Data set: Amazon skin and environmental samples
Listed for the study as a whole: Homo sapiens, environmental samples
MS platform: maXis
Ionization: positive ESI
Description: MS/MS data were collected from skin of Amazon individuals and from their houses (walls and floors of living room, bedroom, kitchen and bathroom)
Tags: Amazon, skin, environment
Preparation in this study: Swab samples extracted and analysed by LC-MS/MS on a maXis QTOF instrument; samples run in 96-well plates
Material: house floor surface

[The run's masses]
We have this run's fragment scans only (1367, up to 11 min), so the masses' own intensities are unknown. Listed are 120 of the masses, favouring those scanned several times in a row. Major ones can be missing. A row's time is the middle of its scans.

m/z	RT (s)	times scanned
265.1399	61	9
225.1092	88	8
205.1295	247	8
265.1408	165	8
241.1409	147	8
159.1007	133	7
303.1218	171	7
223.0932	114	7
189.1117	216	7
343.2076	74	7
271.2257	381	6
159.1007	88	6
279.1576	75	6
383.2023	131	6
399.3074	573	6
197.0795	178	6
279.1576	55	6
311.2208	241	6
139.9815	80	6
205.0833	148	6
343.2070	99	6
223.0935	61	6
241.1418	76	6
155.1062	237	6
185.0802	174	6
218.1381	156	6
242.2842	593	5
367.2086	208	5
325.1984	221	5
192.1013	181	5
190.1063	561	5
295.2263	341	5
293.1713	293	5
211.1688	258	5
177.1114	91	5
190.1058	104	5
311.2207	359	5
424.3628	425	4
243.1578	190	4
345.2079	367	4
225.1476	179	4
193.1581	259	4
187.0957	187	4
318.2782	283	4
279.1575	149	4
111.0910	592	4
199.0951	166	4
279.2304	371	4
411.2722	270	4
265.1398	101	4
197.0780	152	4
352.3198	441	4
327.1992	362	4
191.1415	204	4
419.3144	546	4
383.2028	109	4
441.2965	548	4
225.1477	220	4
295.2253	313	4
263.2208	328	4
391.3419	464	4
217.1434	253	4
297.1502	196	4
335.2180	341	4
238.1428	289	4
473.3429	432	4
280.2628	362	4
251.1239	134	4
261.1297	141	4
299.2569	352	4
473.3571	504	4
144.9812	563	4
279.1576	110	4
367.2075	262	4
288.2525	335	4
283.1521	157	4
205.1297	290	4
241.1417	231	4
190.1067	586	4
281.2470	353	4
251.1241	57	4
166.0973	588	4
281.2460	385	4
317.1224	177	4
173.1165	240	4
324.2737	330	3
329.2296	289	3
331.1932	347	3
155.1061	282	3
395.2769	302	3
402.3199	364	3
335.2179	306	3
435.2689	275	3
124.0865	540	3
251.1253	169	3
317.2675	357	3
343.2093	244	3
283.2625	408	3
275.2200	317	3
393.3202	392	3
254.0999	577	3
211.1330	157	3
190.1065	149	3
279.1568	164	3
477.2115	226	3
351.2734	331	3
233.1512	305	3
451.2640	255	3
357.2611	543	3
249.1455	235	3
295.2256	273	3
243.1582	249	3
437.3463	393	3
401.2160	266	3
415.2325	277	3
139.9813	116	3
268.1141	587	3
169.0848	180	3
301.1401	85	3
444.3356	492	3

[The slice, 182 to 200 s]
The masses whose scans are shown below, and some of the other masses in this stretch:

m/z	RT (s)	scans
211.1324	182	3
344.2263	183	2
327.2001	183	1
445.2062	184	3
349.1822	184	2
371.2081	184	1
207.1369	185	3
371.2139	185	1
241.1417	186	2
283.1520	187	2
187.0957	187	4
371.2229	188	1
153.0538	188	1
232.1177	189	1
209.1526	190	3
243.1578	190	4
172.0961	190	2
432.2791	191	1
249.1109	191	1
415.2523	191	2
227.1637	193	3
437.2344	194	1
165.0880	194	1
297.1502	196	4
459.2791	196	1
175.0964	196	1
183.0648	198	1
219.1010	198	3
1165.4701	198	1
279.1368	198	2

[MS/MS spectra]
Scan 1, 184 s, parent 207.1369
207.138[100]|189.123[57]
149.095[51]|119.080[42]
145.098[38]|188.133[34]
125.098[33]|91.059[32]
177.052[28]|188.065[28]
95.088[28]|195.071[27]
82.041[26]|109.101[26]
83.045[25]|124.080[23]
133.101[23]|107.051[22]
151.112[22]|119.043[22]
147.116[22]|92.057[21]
The ion is C13H19O2+. A better scan would help confirm this. Some main peaks are unassigned, so the spectrum may be mixed.

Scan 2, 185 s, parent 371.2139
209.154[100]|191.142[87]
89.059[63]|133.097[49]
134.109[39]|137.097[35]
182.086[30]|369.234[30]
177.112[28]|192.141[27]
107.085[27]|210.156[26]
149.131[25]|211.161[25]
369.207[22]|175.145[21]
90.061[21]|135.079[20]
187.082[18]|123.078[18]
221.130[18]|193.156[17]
Low-mass fragments fit 137.097 C9H13O+, 107.085 C8H11+, 89.059 C4H9O2+. Often a marker: 89.059 (polyethylene glycol unit); isomers are possible. No formula scored well. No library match.

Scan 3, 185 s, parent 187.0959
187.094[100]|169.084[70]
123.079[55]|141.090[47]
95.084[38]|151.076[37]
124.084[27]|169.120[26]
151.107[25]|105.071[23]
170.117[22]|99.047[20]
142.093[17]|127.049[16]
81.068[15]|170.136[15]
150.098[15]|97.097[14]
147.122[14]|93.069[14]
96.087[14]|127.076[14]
Precursor loses H2O to 169.084, CH2O2 to 141.090, CH2O2 + H2O to 123.079. Low-mass fragments fit 127.076 C7H11O2+. No formula scored well. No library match.

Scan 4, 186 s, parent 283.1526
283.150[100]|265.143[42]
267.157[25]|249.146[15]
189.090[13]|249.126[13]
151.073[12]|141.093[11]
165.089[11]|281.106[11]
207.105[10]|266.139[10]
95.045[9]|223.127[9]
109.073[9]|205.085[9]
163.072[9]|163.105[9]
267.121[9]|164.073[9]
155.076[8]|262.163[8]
No formula scored well. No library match.

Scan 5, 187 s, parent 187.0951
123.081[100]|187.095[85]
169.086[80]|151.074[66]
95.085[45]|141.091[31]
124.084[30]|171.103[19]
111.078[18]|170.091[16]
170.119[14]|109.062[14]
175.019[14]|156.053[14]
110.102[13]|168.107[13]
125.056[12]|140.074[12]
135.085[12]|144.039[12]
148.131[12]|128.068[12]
Precursor loses CH5N to 156.053, 2 H2O to 151.074. Low-mass fragments fit 95.085 C7H11+. No formula scored well. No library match.

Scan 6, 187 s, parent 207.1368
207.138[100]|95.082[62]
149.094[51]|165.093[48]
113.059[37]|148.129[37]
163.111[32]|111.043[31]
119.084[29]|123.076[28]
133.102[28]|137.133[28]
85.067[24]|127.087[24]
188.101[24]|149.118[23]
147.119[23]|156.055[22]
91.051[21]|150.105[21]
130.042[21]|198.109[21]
Best ion formula, uncertain: C13H19O2+. A better scan would help confirm this. Some main peaks are unassigned, so the spectrum may be mixed.

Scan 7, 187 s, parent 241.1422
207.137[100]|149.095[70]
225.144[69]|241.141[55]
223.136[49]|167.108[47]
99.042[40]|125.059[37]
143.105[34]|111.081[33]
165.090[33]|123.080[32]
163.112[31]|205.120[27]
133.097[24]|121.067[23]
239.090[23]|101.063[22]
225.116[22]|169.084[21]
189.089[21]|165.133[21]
Precursor loses 2 H2O to 205.120. Low-mass fragments fit 163.112 C11H15O+. No formula scored well. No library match.

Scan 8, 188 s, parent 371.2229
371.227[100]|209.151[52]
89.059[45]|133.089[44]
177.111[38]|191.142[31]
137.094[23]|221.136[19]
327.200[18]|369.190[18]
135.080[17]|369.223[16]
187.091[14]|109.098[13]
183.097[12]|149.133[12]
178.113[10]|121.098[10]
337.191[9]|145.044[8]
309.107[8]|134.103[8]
Low-mass fragments fit 149.133 C11H17+, 89.059 C4H9O2+. Often a marker: 89.059 (polyethylene glycol unit); isomers are possible. No formula scored well. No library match.

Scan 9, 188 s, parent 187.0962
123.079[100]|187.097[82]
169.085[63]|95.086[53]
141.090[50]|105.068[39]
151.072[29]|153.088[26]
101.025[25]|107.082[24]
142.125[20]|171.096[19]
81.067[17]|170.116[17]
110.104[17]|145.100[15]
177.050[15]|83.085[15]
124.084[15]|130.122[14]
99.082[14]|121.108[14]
C9H15O4+; most likely C9H14O4 as [M+H]+. No structure assigned. Some main peaks are unassigned, so the spectrum may be mixed.

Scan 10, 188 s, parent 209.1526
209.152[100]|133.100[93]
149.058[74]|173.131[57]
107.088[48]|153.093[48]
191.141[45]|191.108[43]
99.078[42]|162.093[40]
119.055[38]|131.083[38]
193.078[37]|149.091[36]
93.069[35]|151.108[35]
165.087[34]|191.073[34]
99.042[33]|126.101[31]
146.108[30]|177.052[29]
The ion is C13H21O2+. A better scan would help confirm this.

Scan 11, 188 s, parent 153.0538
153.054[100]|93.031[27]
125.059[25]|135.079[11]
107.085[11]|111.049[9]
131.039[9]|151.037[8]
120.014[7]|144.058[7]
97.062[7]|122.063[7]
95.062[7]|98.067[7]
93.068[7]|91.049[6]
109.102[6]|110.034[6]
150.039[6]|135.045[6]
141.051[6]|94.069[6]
Best ion formula, uncertain: C8H9O3+. A better scan would help confirm this.

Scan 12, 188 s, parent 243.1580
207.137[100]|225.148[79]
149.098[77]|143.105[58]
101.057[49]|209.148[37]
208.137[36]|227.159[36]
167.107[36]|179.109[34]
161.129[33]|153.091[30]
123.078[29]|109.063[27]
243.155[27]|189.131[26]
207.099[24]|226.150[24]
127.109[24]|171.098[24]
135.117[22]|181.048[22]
Best ion formula, uncertain: C13H23O4+. A better scan would help confirm this. Some main peaks are unassigned, so the spectrum may be mixed.

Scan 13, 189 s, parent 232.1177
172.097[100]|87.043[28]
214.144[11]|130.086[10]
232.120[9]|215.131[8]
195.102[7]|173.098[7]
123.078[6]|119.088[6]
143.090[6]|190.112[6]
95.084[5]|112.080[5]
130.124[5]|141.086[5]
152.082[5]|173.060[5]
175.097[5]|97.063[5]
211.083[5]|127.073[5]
Best ion formula, uncertain: C10H18NO5+. (p = 0.59).
Peak formulas, by exact mass: 130.086 C6H12NO2+ | 172.097 C8H14NO3+ (loss of C2H4O2) | 175.097 C8H15O4+ (loss of C2H3NO) | 232.120 C10H18NO5+ (precursor)
Structure candidates for C10H17NO5 [M+H]+, most likely first: 2-[acetyl(2-acetyloxyethyl)amino]ethyl acetate, CC(=O)OCCN(CCOC(C)=O)C(C)=O 0.10 | something else 0.90

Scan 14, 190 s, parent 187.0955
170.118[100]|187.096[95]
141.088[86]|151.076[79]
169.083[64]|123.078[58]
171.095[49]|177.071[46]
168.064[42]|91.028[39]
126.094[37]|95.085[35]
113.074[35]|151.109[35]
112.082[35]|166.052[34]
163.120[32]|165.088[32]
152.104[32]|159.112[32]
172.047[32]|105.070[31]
The ion is C9H15O4+. A better scan would help confirm this. Some main peaks are unassigned, so the spectrum may be mixed.

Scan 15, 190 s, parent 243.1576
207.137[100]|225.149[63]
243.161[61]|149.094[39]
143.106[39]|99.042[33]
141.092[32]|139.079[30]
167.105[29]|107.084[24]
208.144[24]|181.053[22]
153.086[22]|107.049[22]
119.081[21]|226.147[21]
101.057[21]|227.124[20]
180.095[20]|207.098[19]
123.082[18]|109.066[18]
Precursor loses 2 H2O to 207.137. Low-mass fragments fit 141.092 C8H13O2+. No formula scored well. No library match.

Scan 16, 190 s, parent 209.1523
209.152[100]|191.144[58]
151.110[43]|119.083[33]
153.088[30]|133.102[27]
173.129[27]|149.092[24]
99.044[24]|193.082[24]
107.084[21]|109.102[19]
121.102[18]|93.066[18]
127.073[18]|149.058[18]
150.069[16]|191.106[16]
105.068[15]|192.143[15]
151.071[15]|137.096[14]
Low-mass fragments fit 133.102 C10H13+, 121.102 C9H13+, 99.044 C5H7O2+. No formula scored well. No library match.

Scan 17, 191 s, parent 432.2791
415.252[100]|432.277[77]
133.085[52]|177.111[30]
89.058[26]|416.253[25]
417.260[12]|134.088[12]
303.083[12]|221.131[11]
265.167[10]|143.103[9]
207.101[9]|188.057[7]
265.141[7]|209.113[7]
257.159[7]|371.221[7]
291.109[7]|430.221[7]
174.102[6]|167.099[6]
Best ion formula, uncertain: C18H42NO10+. The call may need more than this one scan.

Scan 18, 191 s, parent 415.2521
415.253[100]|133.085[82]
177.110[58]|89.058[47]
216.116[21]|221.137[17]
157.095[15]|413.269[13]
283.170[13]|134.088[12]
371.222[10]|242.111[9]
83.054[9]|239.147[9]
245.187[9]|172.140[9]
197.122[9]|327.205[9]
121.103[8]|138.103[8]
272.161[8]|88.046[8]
Best ion formula, uncertain: C18H39O10+. A better scan would help confirm this.

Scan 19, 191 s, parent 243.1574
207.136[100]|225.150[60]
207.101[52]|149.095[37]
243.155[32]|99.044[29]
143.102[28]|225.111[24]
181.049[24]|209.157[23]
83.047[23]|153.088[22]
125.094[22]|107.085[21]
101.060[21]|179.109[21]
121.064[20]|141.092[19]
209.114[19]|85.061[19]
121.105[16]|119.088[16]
Precursor loses 2 H2O to 207.136. No formula scored well. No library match.

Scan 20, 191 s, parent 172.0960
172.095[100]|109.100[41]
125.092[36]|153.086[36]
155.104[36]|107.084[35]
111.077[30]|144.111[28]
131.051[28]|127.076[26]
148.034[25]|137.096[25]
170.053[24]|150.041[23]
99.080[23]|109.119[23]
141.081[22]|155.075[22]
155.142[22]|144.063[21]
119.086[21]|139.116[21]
Best ion formula, uncertain: C8H14NO3+. A better scan would help confirm this. Some main peaks are unassigned, so the spectrum may be mixed.

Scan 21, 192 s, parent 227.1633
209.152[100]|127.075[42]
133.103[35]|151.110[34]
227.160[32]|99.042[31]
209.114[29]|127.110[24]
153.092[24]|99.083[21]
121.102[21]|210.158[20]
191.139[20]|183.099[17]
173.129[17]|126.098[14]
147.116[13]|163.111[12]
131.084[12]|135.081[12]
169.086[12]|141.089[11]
The ion is C13H23O3+. A better scan would help confirm this.

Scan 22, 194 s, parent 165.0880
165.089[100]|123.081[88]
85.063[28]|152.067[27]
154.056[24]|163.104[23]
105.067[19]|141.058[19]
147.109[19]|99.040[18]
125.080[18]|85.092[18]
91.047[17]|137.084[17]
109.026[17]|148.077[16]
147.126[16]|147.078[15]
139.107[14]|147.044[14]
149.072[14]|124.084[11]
Best ion formula, uncertain: C8H14NaO2+. This ion alone may not settle the call.

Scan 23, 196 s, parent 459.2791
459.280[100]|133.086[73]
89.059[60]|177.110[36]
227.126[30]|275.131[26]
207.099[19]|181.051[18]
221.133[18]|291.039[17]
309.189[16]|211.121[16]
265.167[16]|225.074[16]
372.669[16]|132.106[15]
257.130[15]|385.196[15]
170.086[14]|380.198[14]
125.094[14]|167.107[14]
The ion is C20H43O11+. A better scan would help confirm this.

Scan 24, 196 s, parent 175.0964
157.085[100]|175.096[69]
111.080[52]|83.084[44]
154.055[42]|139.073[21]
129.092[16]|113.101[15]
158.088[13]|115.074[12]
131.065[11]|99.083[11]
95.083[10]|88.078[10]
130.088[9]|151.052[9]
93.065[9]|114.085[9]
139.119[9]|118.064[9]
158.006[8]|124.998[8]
C8H15O4+; most likely C8H14O4 as [M+H]+. No structure assigned.

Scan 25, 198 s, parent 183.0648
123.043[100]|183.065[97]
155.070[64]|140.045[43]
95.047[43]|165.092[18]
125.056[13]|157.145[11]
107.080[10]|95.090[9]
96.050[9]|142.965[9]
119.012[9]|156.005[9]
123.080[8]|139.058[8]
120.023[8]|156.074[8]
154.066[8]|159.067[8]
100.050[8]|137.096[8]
Tentatively Syringaldehyde, COc1cc(C=O)cc(OC)c1O or a related isomer (C9H10O4, [M+H]+). (p = 0.60).
Peak formulas, by exact mass: 123.043 C7H7O2+ (loss of C2H4O2) | 155.070 C8H11O3+ (loss of CO) | 183.065 C9H11O4+ (precursor)
Structure candidates for C9H10O4 [M+H]+, most likely first: Syringaldehyde, COc1cc(C=O)cc(OC)c1O 0.32 | COC(=O)C12C=CC(C=CC1)OO2 0.04 | methyl 5-formyl-4,5-dihydrooxepine-2-carboxylate, COC(=O)C1=CCC(C=O)C=CO1 0.04 | something else 0.60

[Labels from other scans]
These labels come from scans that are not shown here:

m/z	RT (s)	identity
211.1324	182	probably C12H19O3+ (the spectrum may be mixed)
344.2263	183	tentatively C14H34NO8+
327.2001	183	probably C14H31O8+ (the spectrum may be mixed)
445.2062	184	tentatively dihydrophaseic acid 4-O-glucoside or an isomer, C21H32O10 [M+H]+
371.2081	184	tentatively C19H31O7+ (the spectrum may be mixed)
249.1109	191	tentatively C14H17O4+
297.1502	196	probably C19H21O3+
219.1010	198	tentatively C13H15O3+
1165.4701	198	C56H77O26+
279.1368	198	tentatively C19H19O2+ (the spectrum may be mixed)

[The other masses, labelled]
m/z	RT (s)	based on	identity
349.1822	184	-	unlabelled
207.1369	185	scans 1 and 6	probably C13H19O2+ (the spectrum may be mixed)
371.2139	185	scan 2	unlabelled
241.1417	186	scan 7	unlabelled
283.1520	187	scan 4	unlabelled
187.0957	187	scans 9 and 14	probably C9H14O4 [M+H]+ (the spectrum may be mixed)
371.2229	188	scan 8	unlabelled
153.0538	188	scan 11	tentatively C8H9O3+
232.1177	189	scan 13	tentatively C10H18NO5+
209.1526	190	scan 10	probably C13H21O2+
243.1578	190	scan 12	tentatively C13H23O4+ (the spectrum may be mixed)
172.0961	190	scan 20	tentatively C8H14NO3+ (the spectrum may be mixed)
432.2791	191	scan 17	tentatively C18H42NO10+
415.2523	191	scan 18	tentatively C18H39O10+
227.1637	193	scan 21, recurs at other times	probably C13H23O3+ (perhaps background, or a peak's tail)
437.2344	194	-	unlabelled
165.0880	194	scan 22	tentatively C8H14NaO2+
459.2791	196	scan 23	probably C20H43O11+
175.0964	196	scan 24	probably C8H14O4 [M+H]+
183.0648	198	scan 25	tentatively Syringaldehyde or an isomer, C9H10O4 [M+H]+